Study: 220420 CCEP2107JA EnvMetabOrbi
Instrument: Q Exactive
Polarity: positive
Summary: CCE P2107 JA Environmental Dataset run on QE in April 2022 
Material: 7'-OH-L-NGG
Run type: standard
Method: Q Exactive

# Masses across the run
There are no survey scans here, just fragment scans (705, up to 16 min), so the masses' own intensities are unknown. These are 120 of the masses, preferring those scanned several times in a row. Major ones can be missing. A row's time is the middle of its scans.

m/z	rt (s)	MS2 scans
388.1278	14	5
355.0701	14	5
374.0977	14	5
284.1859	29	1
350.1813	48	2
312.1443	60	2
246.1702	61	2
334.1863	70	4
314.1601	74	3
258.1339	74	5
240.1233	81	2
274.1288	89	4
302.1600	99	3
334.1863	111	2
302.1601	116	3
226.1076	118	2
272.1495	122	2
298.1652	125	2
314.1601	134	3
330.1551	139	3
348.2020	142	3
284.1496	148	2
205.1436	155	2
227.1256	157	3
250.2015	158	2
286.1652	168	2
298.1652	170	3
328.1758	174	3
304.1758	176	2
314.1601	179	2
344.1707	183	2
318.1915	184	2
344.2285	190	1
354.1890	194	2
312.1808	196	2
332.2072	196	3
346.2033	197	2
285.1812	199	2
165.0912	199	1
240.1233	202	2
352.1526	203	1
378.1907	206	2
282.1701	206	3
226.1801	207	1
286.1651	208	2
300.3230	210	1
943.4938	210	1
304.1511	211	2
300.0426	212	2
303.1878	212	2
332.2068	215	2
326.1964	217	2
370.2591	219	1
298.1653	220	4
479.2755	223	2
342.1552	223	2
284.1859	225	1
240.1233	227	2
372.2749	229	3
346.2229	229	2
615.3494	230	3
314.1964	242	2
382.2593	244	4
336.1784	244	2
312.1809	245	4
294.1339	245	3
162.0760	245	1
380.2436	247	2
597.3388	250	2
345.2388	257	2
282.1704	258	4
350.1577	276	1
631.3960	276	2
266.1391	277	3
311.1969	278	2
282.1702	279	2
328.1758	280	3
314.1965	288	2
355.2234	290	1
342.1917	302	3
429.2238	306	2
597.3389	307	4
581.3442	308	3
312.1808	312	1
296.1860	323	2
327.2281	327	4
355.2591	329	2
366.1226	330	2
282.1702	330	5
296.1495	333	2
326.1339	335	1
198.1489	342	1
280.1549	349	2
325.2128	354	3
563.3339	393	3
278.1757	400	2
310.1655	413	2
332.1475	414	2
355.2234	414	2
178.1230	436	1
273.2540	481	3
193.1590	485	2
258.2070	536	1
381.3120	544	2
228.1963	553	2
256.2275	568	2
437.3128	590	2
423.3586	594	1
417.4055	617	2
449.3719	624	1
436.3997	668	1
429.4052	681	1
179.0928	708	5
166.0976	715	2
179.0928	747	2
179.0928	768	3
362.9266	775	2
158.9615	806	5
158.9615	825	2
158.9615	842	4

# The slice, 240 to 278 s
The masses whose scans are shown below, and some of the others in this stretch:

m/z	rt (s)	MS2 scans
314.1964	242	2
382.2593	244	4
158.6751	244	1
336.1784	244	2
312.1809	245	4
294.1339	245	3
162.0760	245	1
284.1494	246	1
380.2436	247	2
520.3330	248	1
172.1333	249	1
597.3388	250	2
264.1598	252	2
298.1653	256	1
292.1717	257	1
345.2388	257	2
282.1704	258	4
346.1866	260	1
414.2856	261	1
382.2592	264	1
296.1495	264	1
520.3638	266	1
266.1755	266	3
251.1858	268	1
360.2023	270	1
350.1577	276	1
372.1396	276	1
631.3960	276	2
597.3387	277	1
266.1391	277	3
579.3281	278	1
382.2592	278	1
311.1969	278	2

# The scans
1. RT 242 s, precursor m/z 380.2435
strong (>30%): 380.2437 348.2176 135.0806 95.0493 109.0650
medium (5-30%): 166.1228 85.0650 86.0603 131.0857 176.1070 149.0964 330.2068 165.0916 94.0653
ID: Ion formula C21H34NO5+; adduct and structure open. (p = 1.00).
Annotated peaks:
m/z 85.0650 C5H9O+
m/z 86.0603 C4H8NO+
m/z 94.0653 C6H8N+
m/z 95.0493 C6H7O+
m/z 109.0650 C7H9O+
m/z 131.0857 C10H11+
m/z 135.0806 C9H11O+
m/z 149.0964 C10H13O+
m/z 165.0916 C10H13O2+
m/z 166.1228 C10H16NO+
m/z 176.1070 C11H14NO+
m/z 330.2068 C20H28NO3+
m/z 348.2176 C20H30NO4+
m/z 380.2437 C21H34NO5+ (precursor)

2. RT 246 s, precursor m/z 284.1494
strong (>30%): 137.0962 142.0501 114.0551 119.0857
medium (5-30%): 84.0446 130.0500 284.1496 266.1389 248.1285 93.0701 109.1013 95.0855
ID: Ion formula C14H22NO5+; adduct and structure open. (p = 1.00). Class: Carboxylic acids and derivatives.
Annotated peaks:
m/z 84.0446 C4H6NO+
m/z 93.0701 C7H9+
m/z 95.0855 C7H11+
m/z 109.1013 C8H13+
m/z 114.0551 C5H8NO2+
m/z 119.0857 C9H11+
m/z 137.0962 C9H13O+
m/z 142.0501 C6H8NO3+
m/z 248.1285 C14H18NO3+
m/z 266.1389 C14H20NO4+
m/z 284.1496 C14H22NO5+ (precursor)

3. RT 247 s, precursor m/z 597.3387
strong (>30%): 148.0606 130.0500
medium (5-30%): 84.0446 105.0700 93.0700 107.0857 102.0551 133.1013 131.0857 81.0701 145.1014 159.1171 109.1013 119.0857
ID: Ranked ion formulas (unconfirmed): C30H49N2O10+ 0.62. If C30H49N2O10+: assigned product ions: 159.1171 C12H15+, 148.0606 C5H10NO4+, 145.1014 C11H13+, 133.1013 C10H13+, 131.0857 C10H11+, 119.0857 C9H11+, 109.1013 C8H13+, 107.0857 C8H11+, 105.0700 C8H9+, 102.0551 C4H8NO2+, 93.0700 C7H9+, 84.0446 C4H6NO+, 81.0701 C6H9+.

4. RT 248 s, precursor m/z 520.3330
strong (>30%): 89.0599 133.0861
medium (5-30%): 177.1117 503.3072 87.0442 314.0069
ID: [M+NH4]+ of undecaethylene glycol (C22H46O12); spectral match. OCCOCCOCCOCCOCCOCCOCCOCCOCCOCCOCCO. Compound class: Organic oxygen compounds > Organooxygen compounds.
Annotated peaks:
m/z 87.0442 C4H7O2+
m/z 89.0599 C4H9O2+ from *CCOCCO
m/z 133.0861 C6H13O3+ from *CCOCCOCCO
m/z 177.1117 C8H17O4+ from *CCOCCOCCOCCO
m/z 503.3072 C22H47O12+

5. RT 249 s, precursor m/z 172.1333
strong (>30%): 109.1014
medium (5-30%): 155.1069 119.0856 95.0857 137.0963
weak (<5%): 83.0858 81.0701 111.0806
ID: C9H18NO2+; most likely C9H14O2 as [M+NH4]+. No structure assigned. (p = 0.83).
Annotated peaks:
m/z 81.0701 C6H9+
m/z 83.0858 C6H11+
m/z 95.0857 C7H11+
m/z 109.1014 C8H13+
m/z 111.0806 C7H11O+
m/z 119.0856 C9H11+
m/z 137.0963 C9H13O+
m/z 155.1069 C9H15O2+

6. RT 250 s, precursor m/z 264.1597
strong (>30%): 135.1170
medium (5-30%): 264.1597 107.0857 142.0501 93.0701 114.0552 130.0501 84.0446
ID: Level 3: related to the [M+H]+ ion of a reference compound, CC1=C(CN2CCCC2C(=O)O)C(C)(C)CC=C1, with +O -H2 (+13.9793 Da). 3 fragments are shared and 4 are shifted. Formula C15H21NO3, [M+H]+. Suggests CH2 oxidized to a carbonyl. The scaffold is a hypothesis.
Annotated peaks:
m/z 84.0446 C4H6NO+
m/z 93.0701 C7H9+
m/z 107.0857 C8H11+
m/z 114.0552 C5H8NO2+
m/z 135.1170 C10H15+
m/z 142.0501 C6H8NO3+
m/z 264.1597 C15H22NO3+ (precursor)

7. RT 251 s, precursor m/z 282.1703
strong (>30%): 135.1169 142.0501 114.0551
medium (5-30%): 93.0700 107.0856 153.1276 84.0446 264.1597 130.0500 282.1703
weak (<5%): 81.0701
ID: Ion formula C15H24NO4+; adduct and structure open. (p = 1.00).
Annotated peaks:
m/z 81.0701 C6H9+
m/z 84.0446 C4H6NO+
m/z 93.0700 C7H9+
m/z 107.0856 C8H11+
m/z 114.0551 C5H8NO2+
m/z 135.1169 C10H15+
m/z 142.0501 C6H8NO3+
m/z 153.1276 C10H17O+
m/z 264.1597 C15H22NO3+
m/z 282.1703 C15H24NO4+ (precursor)

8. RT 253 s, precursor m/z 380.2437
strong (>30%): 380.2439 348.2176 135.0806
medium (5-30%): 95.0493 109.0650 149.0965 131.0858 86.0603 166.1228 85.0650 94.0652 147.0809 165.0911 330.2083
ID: Ion formula C21H34NO5+; adduct and structure open. (p = 1.00).
Annotated peaks:
m/z 85.0650 C5H9O+
m/z 86.0603 C4H8NO+
m/z 94.0652 C6H8N+
m/z 95.0493 C6H7O+
m/z 109.0650 C7H9O+
m/z 131.0858 C10H11+
m/z 135.0806 C9H11O+
m/z 147.0809 C10H11O+
m/z 149.0965 C10H13O+
m/z 165.0911 C10H13O2+
m/z 166.1228 C10H16NO+
m/z 348.2176 C20H30NO4+
m/z 380.2439 C21H34NO5+ (precursor)

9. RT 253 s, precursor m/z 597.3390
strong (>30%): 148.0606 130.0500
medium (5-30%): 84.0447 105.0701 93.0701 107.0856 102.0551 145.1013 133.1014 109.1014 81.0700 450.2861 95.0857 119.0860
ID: Low-mass fragments fit 148.0606 C5H10NO4+, 145.1013 C11H13+, 133.1014 C10H13+, 119.0860 C9H11+, 109.1014 C8H13+, 107.0856 C8H11+, 105.0701 C8H9+, 102.0551 C4H8NO2+, 95.0857 C7H11+, 93.0701 C7H9+, 84.0447 C4H6NO+, 81.0700 C6H9+. Commonly read as 84.0447 (glutamate or glutamine fragment), though other structures fit. Ranked ion formulas (unconfirmed): C30H49N2O10+ 0.47.

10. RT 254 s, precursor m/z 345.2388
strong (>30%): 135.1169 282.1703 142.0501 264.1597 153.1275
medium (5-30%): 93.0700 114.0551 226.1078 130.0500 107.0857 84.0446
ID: Low-mass fragments fit 153.1275 C10H17O+, 142.0501 C6H8NO3+, 135.1169 C10H15+, 114.0551 C5H8NO2+, 107.0857 C8H11+, 93.0700 C7H9+, 84.0446 C4H6NO+.

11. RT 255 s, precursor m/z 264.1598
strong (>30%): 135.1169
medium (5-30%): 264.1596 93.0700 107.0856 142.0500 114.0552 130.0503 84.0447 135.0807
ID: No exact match. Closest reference: a known compound, CC1=C(CN2CCCC2C(=O)O)C(C)(C)CC=C1 ([M+H]+ 250.1802), shifted by +13.9793 (+O -H2). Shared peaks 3, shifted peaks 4. So [M+H]+ of C15H21NO3. Most simply CH2 oxidized to a carbonyl, position undetermined. The scaffold is a hypothesis.
Annotated peaks:
m/z 84.0447 C4H6NO+
m/z 93.0700 C7H9+
m/z 107.0856 C8H11+
m/z 114.0552 C5H8NO2+
m/z 135.1169 C10H15+
m/z 142.0500 C6H8NO3+
m/z 264.1596 C15H22NO3+ (precursor)

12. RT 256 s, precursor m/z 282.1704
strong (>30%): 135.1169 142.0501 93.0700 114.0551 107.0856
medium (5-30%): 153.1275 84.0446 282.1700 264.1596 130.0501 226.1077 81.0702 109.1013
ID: Ion formula C15H24NO4+; adduct and structure open. (p = 1.00).
Annotated peaks:
m/z 81.0702 C6H9+
m/z 84.0446 C4H6NO+
m/z 93.0700 C7H9+
m/z 107.0856 C8H11+
m/z 109.1013 C8H13+
m/z 114.0551 C5H8NO2+
m/z 135.1169 C10H15+
m/z 142.0501 C6H8NO3+
m/z 153.1275 C10H17O+
m/z 226.1077 C11H16NO4+
m/z 264.1596 C15H22NO3+
m/z 282.1700 C15H24NO4+ (precursor)

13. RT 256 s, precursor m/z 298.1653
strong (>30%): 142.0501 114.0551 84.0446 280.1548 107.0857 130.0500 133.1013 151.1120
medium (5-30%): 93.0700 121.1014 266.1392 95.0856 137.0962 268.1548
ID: Ion formula C15H24NO5+; adduct and structure open. (p = 1.00).
Annotated peaks:
m/z 84.0446 C4H6NO+
m/z 93.0700 C7H9+
m/z 95.0856 C7H11+
m/z 107.0857 C8H11+
m/z 114.0551 C5H8NO2+
m/z 121.1014 C9H13+
m/z 133.1013 C10H13+
m/z 137.0962 C9H13O+
m/z 142.0501 C6H8NO3+
m/z 151.1120 C10H15O+
m/z 266.1392 C14H20NO4+
m/z 268.1548 C14H22NO4+
m/z 280.1548 C15H22NO4+

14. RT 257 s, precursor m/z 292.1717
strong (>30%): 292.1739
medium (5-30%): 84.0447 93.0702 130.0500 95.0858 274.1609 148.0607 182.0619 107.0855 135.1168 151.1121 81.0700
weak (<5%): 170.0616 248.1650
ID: Losses from the precursor: H2O to 274.1609. Low-mass fragments fit 151.1121 C10H15O+, 135.1168 C10H15+, 107.0855 C8H11+, 95.0858 C7H11+, 93.0702 C7H9+, 84.0447 C4H6NO+, 81.0700 C6H9+. Commonly read as 84.0447 (glutamate or glutamine fragment), though other structures fit.

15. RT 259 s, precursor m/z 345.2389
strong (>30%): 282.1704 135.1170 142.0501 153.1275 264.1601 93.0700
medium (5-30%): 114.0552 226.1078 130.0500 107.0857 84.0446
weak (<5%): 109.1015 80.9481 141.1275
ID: Low-mass fragments fit 153.1275 C10H17O+, 142.0501 C6H8NO3+, 135.1170 C10H15+, 114.0552 C5H8NO2+, 107.0857 C8H11+, 93.0700 C7H9+, 84.0446 C4H6NO+.

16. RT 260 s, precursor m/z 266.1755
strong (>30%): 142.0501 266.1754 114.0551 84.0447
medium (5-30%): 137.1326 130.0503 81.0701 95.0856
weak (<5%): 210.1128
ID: C15H24NO3+; most likely C15H23NO3 as [M+H]+. No structure assigned. (p = 0.88).
Annotated peaks:
m/z 81.0701 C6H9+
m/z 84.0447 C4H6NO+
m/z 95.0856 C7H11+
m/z 114.0551 C5H8NO2+
m/z 137.1326 C10H17+
m/z 142.0501 C6H8NO3+
m/z 210.1128 C11H16NO3+
m/z 266.1754 C15H24NO3+ (precursor)
Chance of each structure:
CC(C)=CCCC(C)=CCN1C(=O)CCC1C(=O)O as [M+H]+ (in silico) (0.16)
N-geranyl-L-glutamic acid, CC(C)=CCCC(C)=CCNC(CCC(=O)O)C(=O)O as [M+H-H2O]+ (0.09)
CC(C)=CCCC(C)=CCN1CC(C(=O)O)CC1=O as [M+H]+ (0.04)
other (0.71)

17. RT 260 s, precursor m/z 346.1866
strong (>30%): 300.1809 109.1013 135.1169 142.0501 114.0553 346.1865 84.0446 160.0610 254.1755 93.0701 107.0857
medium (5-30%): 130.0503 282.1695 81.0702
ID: Tentative composition C16H28NO7+. (p = 0.78).
Annotated peaks:
m/z 81.0702 C6H9+
m/z 84.0446 C4H6NO+
m/z 93.0701 C7H9+
m/z 107.0857 C8H11+
m/z 109.1013 C8H13+
m/z 114.0553 C5H8NO2+
m/z 135.1169 C10H15+
m/z 142.0501 C6H8NO3+
m/z 160.0610 C6H10NO4+
m/z 254.1755 C14H24NO3+
m/z 282.1695 C15H24NO4+
m/z 300.1809 C15H26NO5+
m/z 346.1865 C16H28NO7+ (precursor)

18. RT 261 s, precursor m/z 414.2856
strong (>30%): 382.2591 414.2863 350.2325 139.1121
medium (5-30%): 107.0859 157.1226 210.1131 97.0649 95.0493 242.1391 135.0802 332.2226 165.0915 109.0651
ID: Losses from the precursor: CH4O to 382.2591. Ranked ion formulas (unconfirmed): C22H40NO6+ 0.72. If C22H40NO6+: assigned product ions: 382.2591 C21H36NO5+, 350.2325 C20H32NO4+, 332.2226 C20H30NO3+, 242.1391 C12H20NO4+, 210.1131 C11H16NO3+, 165.0915 C10H13O2+, 157.1226 C9H17O2+, 139.1121 C9H15O+, 135.0802 C9H11O+, 109.0651 C7H9O+, 107.0859 C8H11+, 97.0649 C6H9O+, 95.0493 C6H7O+.

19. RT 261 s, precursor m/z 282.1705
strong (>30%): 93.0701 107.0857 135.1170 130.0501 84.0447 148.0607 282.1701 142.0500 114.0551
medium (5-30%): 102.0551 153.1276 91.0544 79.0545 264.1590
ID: Ion formula C15H24NO4+; adduct and structure open. (p = 1.00).
Annotated peaks:
m/z 79.0545 C6H7+
m/z 84.0447 C4H6NO+
m/z 91.0544 C7H7+
m/z 93.0701 C7H9+
m/z 102.0551 C4H8NO2+
m/z 107.0857 C8H11+
m/z 114.0551 C5H8NO2+
m/z 135.1170 C10H15+
m/z 142.0500 C6H8NO3+
m/z 148.0607 C5H10NO4+
m/z 153.1276 C10H17O+
m/z 264.1590 C15H22NO3+
m/z 282.1701 C15H24NO4+ (precursor)

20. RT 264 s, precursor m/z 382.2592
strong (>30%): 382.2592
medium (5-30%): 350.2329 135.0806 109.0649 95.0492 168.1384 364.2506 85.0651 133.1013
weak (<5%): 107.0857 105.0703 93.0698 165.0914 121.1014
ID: Ion formula C21H36NO5+; adduct and structure open. (p = 1.00).
Annotated peaks:
m/z 85.0651 C5H9O+
m/z 93.0698 C7H9+
m/z 95.0492 C6H7O+
m/z 105.0703 C8H9+
m/z 107.0857 C8H11+
m/z 109.0649 C7H9O+
m/z 121.1014 C9H13+
m/z 133.1013 C10H13+
m/z 135.0806 C9H11O+
m/z 165.0914 C10H13O2+
m/z 168.1384 C10H18NO+
m/z 350.2329 C20H32NO4+
m/z 382.2592 C21H36NO5+ (precursor)

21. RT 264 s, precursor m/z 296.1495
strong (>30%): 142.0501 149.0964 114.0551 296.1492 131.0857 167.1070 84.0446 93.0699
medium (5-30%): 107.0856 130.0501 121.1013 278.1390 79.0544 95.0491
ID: Ion formula C15H22NO5+; adduct and structure open. (p = 1.00).
Annotated peaks:
m/z 79.0544 C6H7+
m/z 84.0446 C4H6NO+
m/z 93.0699 C7H9+
m/z 95.0491 C6H7O+
m/z 107.0856 C8H11+
m/z 114.0551 C5H8NO2+
m/z 121.1013 C9H13+
m/z 131.0857 C10H11+
m/z 142.0501 C6H8NO3+
m/z 149.0964 C10H13O+
m/z 167.1070 C10H15O2+
m/z 278.1390 C15H20NO4+
m/z 296.1492 C15H22NO5+ (precursor)

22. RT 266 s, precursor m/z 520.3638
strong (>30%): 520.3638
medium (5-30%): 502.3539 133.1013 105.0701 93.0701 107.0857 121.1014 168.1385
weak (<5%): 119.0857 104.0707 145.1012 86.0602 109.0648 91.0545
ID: Ion formula C30H50NO6+; adduct and structure open. (p = 0.91).
Annotated peaks:
m/z 86.0602 C4H8NO+
m/z 91.0545 C7H7+
m/z 93.0701 C7H9+
m/z 104.0707 C4H10NO2+
m/z 105.0701 C8H9+
m/z 107.0857 C8H11+
m/z 109.0648 C7H9O+
m/z 119.0857 C9H11+
m/z 121.1014 C9H13+
m/z 133.1013 C10H13+
m/z 145.1012 C11H13+
m/z 168.1385 C10H18NO+
m/z 502.3539 C30H48NO5+
m/z 520.3638 C30H50NO6+ (precursor)

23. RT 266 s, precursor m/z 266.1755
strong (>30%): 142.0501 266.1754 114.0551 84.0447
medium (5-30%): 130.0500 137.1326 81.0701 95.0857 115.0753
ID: Ion formula C15H24NO3+; adduct and structure open. (p = 1.00).
Annotated peaks:
m/z 81.0701 C6H9+
m/z 84.0447 C4H6NO+
m/z 95.0857 C7H11+
m/z 114.0551 C5H8NO2+
m/z 115.0753 C6H11O2+
m/z 137.1326 C10H17+
m/z 142.0501 C6H8NO3+
m/z 266.1754 C15H24NO3+ (precursor)

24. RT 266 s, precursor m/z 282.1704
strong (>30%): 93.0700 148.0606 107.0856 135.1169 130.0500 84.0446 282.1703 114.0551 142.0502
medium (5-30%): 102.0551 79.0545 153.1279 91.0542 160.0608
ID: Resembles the [M+H]+ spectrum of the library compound (CC1=C(CNC(CCC(N)=O)C(=O)O)C(C)(C)CC=C1, m/z 281.1860); the precursor differs by +O -HN. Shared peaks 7, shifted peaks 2. So [M+H]+ of C15H23NO4. The scaffold is a hypothesis.
Annotated peaks:
m/z 84.0446 C4H6NO+
m/z 91.0542 C7H7+
m/z 93.0700 C7H9+
m/z 102.0551 C4H8NO2+
m/z 107.0856 C8H11+
m/z 114.0551 C5H8NO2+
m/z 135.1169 C10H15+
m/z 142.0502 C6H8NO3+
m/z 148.0606 C5H10NO4+
m/z 160.0608 C6H10NO4+
m/z 282.1703 C15H24NO4+ (precursor)

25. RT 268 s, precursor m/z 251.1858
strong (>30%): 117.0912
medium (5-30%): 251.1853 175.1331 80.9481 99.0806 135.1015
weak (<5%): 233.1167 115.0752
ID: C12H27O5+; most likely C12H26O5 as [M+H]+. No structure assigned. (p = 0.98). Class: Organooxygen compounds.
Annotated peaks:
m/z 99.0806 C6H11O+
m/z 115.0752 C6H11O2+
m/z 117.0912 C6H13O2+
m/z 135.1015 C6H15O3+
m/z 175.1331 C9H19O3+
m/z 251.1853 C12H27O5+ (precursor)
Chance of each structure for C12H26O5 [M+H]+:
CC(O)COCC(C)OC(C)COCC(C)O (0.29)
Tetrapropylene glycol, CC(O)COC(C)COC(C)COC(C)CO (0.18)
CC(O)COC(C)COCC(C)OCC(C)O (0.17)
1-[2-[2-(2-hydroxypropoxy)propoxy]propoxy]propan-2-ol, CC(O)COCC(C)OCC(C)OCC(C)O (0.09)
3-[3-[3-(3-hydroxypropoxy)propoxy]propoxy]propan-1-ol, OCCCOCCCOCCCOCCCO (0.09)
other (0.18)

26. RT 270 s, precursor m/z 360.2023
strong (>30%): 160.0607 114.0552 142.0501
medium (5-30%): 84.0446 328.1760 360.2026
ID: Low-mass fragments fit 160.0607 C6H10NO4+, 142.0501 C6H8NO3+, 114.0552 C5H8NO2+, 84.0446 C4H6NO+. Commonly read as 84.0446 (glutamate or glutamine fragment), though other structures fit.

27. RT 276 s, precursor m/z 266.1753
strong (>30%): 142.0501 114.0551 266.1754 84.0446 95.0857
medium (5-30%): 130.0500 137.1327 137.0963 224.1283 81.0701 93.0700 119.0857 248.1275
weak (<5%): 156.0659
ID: Ion formula C15H24NO3+; adduct and structure open. (p = 1.00).
Annotated peaks:
m/z 81.0701 C6H9+
m/z 84.0446 C4H6NO+
m/z 93.0700 C7H9+
m/z 95.0857 C7H11+
m/z 114.0551 C5H8NO2+
m/z 119.0857 C9H11+
m/z 137.0963 C9H13O+
m/z 137.1327 C10H17+
m/z 142.0501 C6H8NO3+
m/z 156.0659 C7H10NO3+
m/z 224.1283 C12H18NO3+
m/z 266.1754 C15H24NO3+ (precursor)

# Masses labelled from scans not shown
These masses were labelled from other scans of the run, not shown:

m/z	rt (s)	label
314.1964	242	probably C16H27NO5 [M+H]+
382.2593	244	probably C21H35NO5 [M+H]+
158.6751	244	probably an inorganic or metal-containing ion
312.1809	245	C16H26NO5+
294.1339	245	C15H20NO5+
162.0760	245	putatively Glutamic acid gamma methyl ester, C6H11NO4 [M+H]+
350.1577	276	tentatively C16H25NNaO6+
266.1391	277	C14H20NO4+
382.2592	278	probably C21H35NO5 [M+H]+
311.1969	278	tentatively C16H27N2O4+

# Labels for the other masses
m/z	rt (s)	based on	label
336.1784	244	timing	probably [M+Na]+ of the molecule that gives 314.1964 (C16H27NO5)
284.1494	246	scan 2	C14H22NO5+
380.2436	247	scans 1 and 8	C21H34NO5+
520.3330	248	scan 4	putatively undecaethylene glycol, C22H46O12 [M+NH4]+, usually a lab contaminant
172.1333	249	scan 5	probably C9H14O2 [M+NH4]+
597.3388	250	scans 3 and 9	not assigned
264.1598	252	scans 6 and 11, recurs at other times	probably C15H21NO3 [M+H]+ (perhaps background, or a peak's tail)
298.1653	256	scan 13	C15H24NO5+
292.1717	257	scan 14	not assigned
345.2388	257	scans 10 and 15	not assigned
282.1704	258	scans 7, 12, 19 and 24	probably C15H23NO4 [M+H]+
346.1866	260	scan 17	tentatively C16H28NO7+
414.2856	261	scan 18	not assigned
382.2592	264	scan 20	C21H36NO5+
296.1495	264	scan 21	C15H22NO5+
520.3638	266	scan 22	C30H50NO6+
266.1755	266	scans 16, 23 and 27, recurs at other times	probably C15H23NO3 [M+H]+ (perhaps background, or a peak's tail)
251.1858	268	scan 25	probably C12H26O5 [M+H]+
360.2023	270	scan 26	not assigned
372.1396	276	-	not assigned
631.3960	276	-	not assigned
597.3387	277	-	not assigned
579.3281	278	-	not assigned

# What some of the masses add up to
- At 242 s, 2 masses probably come from one molecule, C16H27NO5: 314.1964 [M+H]+ and 336.1784 [M+Na]+.